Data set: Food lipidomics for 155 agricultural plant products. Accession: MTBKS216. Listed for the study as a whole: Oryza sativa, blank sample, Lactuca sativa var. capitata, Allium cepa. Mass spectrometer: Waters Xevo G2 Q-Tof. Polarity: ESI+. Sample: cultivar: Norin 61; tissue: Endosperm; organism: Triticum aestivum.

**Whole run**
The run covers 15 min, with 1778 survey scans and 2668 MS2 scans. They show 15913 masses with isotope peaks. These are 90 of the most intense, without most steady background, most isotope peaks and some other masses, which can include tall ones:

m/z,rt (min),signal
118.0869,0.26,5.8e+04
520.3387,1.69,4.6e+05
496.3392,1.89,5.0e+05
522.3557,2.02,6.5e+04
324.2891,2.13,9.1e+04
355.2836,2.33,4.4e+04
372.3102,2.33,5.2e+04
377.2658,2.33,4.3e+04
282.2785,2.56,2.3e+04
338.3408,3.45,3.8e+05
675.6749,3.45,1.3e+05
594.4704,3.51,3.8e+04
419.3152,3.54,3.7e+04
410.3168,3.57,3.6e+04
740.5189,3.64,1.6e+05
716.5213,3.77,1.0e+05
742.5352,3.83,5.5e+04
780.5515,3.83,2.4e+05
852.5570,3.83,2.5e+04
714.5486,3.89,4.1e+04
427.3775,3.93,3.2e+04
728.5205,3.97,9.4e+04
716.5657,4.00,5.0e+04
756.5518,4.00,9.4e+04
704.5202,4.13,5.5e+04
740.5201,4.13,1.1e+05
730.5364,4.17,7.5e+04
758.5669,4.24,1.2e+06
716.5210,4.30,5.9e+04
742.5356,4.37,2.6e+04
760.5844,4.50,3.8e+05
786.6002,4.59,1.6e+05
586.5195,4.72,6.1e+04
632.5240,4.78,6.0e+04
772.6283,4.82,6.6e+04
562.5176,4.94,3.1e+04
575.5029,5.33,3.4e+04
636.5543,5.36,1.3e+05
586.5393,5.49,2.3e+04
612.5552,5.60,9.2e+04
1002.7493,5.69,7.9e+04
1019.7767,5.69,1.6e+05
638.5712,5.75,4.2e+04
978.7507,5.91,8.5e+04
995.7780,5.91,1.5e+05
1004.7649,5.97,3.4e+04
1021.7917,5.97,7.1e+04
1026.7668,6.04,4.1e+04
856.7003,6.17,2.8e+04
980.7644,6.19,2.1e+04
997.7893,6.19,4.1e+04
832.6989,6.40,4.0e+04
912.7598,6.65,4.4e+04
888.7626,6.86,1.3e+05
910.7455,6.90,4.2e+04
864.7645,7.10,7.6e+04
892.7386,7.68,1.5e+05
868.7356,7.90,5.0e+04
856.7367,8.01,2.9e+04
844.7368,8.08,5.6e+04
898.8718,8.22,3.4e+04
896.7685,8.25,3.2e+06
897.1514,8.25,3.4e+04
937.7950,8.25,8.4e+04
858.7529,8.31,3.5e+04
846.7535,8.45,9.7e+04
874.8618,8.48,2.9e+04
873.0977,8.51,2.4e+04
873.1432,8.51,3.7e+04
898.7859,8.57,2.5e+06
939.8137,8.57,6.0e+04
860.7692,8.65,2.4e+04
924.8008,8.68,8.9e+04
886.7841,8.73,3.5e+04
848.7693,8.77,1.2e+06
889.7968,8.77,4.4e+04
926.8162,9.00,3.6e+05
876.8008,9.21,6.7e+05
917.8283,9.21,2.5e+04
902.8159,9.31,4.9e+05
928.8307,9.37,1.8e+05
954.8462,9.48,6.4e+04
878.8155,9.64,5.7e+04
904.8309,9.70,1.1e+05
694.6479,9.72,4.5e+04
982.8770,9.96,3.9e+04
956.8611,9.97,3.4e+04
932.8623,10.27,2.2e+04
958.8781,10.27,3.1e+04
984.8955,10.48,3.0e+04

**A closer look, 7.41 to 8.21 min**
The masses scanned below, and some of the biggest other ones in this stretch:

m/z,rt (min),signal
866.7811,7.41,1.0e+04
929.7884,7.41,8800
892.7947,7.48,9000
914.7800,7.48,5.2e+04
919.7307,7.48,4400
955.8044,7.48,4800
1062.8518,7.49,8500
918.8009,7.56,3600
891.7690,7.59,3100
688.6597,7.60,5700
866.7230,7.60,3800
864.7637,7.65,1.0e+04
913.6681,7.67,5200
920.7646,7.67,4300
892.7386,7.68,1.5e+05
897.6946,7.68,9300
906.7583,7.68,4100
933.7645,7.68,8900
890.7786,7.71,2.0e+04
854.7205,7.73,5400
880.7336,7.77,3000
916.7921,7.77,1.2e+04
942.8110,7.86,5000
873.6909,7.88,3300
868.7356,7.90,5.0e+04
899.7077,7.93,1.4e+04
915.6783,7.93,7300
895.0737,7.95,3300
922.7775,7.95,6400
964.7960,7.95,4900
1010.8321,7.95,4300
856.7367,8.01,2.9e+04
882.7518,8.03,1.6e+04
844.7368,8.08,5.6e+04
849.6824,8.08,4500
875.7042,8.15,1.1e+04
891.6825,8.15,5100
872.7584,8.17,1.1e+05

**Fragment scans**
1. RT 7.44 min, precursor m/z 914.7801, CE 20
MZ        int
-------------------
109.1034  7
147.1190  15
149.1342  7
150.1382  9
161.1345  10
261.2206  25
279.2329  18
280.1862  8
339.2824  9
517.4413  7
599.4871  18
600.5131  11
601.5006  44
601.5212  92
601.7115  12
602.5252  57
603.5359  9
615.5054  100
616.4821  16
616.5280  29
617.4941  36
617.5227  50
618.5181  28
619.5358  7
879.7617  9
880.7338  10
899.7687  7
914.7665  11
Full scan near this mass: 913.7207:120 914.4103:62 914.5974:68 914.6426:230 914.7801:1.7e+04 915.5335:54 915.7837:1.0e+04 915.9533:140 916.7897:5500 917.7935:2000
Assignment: Composition C57H104NO7+; not identified further. Confidence 0.93. Likely class: Glycerolipids. A better scan would help confirm this.
Assigned peaks: 261.2206 C18H29O+; 279.2329 C18H31O2+; 599.4871 C35H67O7+; 600.5131 C39H68O4+•; 601.5006 C35H69O7+; 601.5212 C39H69O4+; 602.5252 C39H70O4+•; 603.5359 C39H71O4+; 616.5280 C39H70NO4+; 618.5181 C39H70O5+•; 880.7338 C56H98NO6+

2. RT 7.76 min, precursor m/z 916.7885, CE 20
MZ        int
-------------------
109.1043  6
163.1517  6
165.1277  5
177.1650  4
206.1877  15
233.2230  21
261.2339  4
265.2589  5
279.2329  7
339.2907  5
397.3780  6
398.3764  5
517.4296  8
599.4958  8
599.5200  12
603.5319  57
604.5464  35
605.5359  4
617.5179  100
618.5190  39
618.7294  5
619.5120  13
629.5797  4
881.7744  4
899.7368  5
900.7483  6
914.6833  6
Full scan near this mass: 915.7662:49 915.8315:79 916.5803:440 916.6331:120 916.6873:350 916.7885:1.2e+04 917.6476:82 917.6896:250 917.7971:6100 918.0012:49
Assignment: Ion formula probably C57H106NO7+.
Assigned peaks: 165.1277 C11H17O+; 177.1650 C13H21+; 279.2329 C18H31O2+; 339.2907 C21H39O3+; 398.3764 C28H48N+; 603.5319 C39H71O4+; 604.5464 C39H72O4+•; 617.5179 C39H69O5+

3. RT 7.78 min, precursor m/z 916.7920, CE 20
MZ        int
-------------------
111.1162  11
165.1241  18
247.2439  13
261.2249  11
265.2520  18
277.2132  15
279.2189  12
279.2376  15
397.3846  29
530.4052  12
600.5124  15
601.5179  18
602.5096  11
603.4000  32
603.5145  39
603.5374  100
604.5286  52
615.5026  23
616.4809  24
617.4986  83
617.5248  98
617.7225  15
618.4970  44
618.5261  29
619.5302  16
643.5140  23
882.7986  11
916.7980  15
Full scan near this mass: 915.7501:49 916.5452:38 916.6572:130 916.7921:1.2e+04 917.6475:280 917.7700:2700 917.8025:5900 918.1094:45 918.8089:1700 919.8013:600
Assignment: Ion formula probably C57H106NO7+. A better scan would help confirm this. Confidence 0.78.
Assigned peaks: 111.1162 C8H15+; 265.2520 C18H33O+; 279.2189 C17H29NO2+•; 397.3846 C29H49+; 530.4052 C29H56NO7+; 600.5124 C39H68O4+•; 601.5179 C39H69O4+; 603.5374 C39H71O4+; 604.5286 C38H70NO4+; 615.5026 C39H67O5+; 617.4986 C38H67NO5+•; 619.5302 C39H71O5+; 643.5140 C40H69NO5+•; 916.7980 precursor

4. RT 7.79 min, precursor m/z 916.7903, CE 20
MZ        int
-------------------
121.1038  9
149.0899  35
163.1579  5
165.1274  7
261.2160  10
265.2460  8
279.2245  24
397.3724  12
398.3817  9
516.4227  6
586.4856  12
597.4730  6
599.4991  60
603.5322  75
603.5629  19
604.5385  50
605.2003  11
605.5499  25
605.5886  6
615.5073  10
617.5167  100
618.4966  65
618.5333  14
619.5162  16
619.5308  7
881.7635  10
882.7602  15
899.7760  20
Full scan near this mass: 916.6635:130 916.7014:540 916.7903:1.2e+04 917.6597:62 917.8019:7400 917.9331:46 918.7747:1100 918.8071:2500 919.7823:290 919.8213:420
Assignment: Ion formula probably C57H106NO7+.
Assigned peaks: 165.1274 C11H17O+; 397.3724 C28H47N+•; 516.4227 C29H58NO6+; 586.4856 C37H64NO4+; 597.4730 C35H65O7+; 603.5322 C39H71O4+; 604.5385 C39H72O4+•; 605.5499 C39H73O4+; 605.5886 C40H77O3+; 617.5167 C39H69O5+; 618.5333 C35H72NO7+; 619.5162 C38H69NO5+•; 619.5308 C39H71O5+; 881.7635 C57H101O6+; 882.7602 C56H100NO6+; 899.7760 C57H103O7+

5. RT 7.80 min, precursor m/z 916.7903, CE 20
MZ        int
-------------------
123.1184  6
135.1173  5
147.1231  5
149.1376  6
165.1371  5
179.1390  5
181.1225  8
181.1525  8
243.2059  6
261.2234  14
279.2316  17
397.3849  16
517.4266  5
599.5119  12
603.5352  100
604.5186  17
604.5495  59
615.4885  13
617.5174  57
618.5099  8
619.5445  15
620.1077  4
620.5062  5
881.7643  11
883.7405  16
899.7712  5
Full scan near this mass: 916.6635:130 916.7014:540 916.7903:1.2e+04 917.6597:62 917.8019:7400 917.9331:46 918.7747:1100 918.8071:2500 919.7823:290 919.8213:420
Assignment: Ion formula probably C57H106NO7+. Confidence 0.61.
Assigned peaks: 135.1173 C10H15+; 181.1225 C11H17O2+; 279.2316 C18H31O2+; 397.3849 C29H49+; 517.4266 C33H57O4+; 603.5352 C39H71O4+; 604.5186 C34H70NO7+; 604.5495 C35H74NO6+; 615.4885 C38H65NO5+•; 617.5174 C39H69O5+; 618.5099 C38H68NO5+; 881.7643 C57H101O6+; 899.7712 C57H103O7+

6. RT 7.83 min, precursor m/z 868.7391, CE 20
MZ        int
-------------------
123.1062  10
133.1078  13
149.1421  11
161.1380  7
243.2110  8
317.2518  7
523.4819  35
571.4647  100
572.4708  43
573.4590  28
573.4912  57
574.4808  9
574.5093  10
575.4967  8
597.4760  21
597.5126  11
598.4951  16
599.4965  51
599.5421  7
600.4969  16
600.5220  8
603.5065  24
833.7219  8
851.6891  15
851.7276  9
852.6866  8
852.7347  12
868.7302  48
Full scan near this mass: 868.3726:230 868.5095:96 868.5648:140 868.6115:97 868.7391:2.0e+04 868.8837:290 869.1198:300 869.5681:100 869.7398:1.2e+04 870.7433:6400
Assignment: Composition C55H98NO6+; not identified further. A better scan would help confirm this.

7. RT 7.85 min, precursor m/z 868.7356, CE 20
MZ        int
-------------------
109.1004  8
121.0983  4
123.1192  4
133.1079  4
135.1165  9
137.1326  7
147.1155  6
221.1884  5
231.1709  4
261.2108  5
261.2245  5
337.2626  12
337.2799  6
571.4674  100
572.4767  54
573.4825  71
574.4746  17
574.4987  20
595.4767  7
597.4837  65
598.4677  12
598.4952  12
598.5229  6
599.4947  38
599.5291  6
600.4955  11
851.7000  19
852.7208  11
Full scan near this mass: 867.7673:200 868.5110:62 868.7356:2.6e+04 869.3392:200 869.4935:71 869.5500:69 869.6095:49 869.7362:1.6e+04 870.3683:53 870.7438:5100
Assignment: Composition C55H98NO6+; not identified further. A better scan would help confirm this.

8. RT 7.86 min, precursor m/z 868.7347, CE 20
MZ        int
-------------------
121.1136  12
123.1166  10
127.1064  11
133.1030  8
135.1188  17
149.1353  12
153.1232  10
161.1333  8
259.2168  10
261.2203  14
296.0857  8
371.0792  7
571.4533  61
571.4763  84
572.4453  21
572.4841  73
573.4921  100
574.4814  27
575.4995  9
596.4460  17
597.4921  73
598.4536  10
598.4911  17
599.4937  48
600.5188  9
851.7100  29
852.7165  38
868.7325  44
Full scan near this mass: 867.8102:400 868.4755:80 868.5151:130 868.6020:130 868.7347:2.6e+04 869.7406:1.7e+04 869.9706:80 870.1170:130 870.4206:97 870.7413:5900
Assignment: Composition C55H98NO6+; not identified further. Confidence 0.96. Likely class: Glycerolipids. A better scan would help confirm this.
Assigned peaks: 123.1166 C9H15+; 161.1333 C12H17+; 261.2203 C18H29O+; 572.4453 C36H60O5+•; 572.4841 C37H64O4+•; 574.4814 C36H64NO4+; 596.4460 C38H60O5+•; 599.4937 C38H65NO4+•; 600.5188 C35H70NO6+; 851.7100 C55H95O6+; 852.7165 C55H96O6+•; 868.7325 precursor

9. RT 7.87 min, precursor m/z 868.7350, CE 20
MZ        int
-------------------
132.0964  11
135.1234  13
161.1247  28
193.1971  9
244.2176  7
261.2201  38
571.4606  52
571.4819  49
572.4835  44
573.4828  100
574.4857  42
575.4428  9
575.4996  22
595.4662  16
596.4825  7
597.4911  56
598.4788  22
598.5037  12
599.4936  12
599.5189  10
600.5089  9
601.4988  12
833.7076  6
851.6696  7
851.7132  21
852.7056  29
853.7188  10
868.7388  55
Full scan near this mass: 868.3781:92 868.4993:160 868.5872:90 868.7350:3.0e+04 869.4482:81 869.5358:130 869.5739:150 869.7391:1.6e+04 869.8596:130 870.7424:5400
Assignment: Composition C55H98NO6+; not identified further. Confidence 0.97. Likely class: Glycerolipids.
Assigned peaks: 261.2201 C18H29O+; 571.4606 C36H61NO4+•; 572.4835 C37H64O4+•; 575.4996 C37H67O4+; 597.4911 C39H65O4+; 598.5037 C35H68NO6+; 833.7076 C55H93O5+; 851.7132 C55H95O6+; 852.7056 C54H94NO6+; 853.7188 C54H95NO6+•; 868.7388 precursor

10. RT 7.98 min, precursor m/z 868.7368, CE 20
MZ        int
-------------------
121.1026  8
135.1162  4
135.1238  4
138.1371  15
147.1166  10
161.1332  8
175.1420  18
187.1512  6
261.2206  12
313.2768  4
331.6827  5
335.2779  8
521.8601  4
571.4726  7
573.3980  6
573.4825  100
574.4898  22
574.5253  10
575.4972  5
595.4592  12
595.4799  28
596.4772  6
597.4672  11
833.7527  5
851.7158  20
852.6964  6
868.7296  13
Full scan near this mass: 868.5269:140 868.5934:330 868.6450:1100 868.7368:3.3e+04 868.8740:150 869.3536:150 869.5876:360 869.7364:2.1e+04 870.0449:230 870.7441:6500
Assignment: Composition C55H98NO6+; not identified further. A better scan would help confirm this.

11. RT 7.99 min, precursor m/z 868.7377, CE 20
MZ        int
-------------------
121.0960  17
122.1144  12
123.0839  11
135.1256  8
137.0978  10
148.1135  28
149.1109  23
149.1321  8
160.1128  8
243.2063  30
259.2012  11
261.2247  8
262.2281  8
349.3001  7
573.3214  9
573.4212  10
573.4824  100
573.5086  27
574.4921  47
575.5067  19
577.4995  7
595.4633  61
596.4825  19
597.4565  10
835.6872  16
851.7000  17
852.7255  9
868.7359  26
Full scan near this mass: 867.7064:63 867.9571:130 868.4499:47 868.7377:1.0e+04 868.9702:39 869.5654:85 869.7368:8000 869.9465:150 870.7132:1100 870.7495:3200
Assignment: Composition C55H98NO6+; not identified further. A better scan would help confirm this.

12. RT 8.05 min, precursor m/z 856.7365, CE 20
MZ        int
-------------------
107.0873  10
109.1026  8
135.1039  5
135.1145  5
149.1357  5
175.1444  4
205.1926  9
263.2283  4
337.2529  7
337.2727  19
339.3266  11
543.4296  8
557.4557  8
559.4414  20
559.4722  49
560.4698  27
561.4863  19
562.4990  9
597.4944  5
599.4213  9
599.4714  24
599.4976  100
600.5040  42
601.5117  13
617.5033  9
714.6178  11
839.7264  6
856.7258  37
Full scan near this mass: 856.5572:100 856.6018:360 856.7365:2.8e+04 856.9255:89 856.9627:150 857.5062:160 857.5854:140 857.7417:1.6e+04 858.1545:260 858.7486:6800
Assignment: Composition C54H98NO6+; not identified further.

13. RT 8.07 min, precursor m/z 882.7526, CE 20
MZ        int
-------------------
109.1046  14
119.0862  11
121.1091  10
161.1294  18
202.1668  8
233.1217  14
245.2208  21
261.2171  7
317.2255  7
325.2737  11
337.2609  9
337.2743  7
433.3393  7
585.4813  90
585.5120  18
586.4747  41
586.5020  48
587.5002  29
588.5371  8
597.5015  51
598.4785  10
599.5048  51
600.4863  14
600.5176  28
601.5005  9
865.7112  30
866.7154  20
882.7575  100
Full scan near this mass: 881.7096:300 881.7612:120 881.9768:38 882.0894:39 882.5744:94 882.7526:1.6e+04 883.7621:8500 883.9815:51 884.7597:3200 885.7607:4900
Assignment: Composition C56H100NO6+; not identified further. A better scan would help confirm this.

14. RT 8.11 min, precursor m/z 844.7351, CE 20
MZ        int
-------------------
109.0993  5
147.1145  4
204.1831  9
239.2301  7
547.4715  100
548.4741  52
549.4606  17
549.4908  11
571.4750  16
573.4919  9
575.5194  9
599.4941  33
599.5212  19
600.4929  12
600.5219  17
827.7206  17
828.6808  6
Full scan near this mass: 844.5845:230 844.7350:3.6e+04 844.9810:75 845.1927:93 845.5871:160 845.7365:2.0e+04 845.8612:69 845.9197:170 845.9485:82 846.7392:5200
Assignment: Ion formula probably C53H98NO6+. Confidence 0.87. Likely class: Glycerolipids. A better scan would help confirm this.
Assigned peaks: 547.4715 C35H63O4+; 549.4908 C35H65O4+; 571.4750 C37H63O4+; 599.4941 C38H65NO4+•; 599.5212 C36H71O6+; 600.5219 C35H70NO6+

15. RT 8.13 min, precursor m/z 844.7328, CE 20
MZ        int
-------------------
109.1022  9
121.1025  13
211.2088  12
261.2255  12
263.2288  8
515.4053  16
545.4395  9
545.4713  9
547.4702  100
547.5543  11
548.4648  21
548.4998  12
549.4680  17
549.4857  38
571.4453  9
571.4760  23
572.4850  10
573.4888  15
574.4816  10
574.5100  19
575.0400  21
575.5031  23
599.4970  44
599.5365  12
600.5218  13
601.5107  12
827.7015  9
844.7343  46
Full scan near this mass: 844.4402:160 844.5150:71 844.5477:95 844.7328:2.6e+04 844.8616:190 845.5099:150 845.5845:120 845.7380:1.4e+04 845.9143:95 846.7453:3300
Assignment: Ion formula probably C53H98NO6+. Confidence 0.89. Likely class: Glycerolipids.
Assigned peaks: 109.1022 C8H13+; 547.4702 C35H63O4+; 548.4648 C34H62NO4+; 549.4857 C35H65O4+; 571.4760 C37H63O4+; 572.4850 C33H66NO6+; 573.4888 C37H65O4+; 574.4816 C36H64NO4+; 575.5031 C37H67O4+; 599.5365 C40H71O3+; 600.5218 C35H70NO6+; 601.5107 C38H67NO4+•; 844.7343 precursor

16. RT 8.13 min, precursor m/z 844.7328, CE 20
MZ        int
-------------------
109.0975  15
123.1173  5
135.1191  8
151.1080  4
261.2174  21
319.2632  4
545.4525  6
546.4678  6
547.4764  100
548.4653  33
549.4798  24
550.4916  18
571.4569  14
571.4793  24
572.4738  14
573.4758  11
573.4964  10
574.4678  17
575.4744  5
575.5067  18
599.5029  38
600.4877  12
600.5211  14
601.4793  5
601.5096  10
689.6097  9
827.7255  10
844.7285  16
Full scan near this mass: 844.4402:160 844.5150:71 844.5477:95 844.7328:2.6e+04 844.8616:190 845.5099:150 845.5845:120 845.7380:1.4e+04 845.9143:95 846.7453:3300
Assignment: Composition C53H98NO6+; not identified further. A better scan would help confirm this.

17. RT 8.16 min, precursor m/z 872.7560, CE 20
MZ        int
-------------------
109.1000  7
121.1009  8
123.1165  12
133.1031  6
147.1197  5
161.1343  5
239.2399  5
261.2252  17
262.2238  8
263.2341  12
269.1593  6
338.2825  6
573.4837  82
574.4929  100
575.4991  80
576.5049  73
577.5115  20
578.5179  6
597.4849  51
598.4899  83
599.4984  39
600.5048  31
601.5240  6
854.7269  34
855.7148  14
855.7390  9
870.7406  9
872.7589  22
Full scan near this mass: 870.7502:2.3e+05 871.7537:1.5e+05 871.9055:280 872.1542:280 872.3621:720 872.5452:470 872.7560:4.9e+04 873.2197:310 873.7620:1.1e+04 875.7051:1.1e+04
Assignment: Composition C55H100NO6+; not identified further. What was isolated is the M+2 isotope of that ion.

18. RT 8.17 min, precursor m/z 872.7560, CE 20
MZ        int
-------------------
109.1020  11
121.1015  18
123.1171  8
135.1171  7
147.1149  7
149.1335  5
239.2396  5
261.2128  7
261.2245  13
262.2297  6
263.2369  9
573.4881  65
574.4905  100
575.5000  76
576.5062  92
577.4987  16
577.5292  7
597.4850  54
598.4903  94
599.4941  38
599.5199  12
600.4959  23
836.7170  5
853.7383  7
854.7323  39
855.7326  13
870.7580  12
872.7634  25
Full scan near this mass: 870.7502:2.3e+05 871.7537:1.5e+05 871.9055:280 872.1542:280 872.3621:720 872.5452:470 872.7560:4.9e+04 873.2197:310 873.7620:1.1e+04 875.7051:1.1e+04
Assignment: Ion formula probably C55H100NO6+. What was isolated is the M+2 isotope of that ion.

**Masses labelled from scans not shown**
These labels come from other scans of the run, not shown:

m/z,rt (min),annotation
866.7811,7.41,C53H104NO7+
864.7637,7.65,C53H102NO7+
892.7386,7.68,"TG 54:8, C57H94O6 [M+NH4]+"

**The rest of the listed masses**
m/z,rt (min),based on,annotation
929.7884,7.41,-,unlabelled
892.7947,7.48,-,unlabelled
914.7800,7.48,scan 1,probably C57H104NO7+
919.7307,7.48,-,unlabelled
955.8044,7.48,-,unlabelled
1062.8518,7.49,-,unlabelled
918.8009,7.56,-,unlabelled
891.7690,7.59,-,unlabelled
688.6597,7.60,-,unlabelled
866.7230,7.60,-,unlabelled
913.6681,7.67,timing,probably [M+K]+ of the molecule that gives 892.7386 (TG 54:8)
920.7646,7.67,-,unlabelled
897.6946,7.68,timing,probably [M+Na]+ of the molecule that gives 892.7386 (TG 54:8)
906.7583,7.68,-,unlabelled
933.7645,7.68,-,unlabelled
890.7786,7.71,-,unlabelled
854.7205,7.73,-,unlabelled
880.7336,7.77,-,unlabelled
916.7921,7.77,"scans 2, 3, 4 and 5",tentatively C57H106NO7+
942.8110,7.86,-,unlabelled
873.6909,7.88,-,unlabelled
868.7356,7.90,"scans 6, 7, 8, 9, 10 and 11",probably C55H98NO6+
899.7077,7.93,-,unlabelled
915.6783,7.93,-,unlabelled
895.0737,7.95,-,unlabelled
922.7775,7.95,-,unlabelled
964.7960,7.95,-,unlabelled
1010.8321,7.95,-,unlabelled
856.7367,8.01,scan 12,probably C54H98NO6+
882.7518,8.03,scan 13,probably C56H100NO6+
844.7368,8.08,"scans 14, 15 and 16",tentatively C53H98NO6+
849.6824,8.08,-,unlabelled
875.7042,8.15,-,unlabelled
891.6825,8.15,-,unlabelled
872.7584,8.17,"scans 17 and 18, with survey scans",probably an isotope peak of 870.7521

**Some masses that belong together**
- At 7.68 min, 3 masses probably come from one molecule, TG 54:8 (C57H94O6): 892.7386 [M+NH4]+, 897.6946 [M+Na]+ and 913.6681 [M+K]+.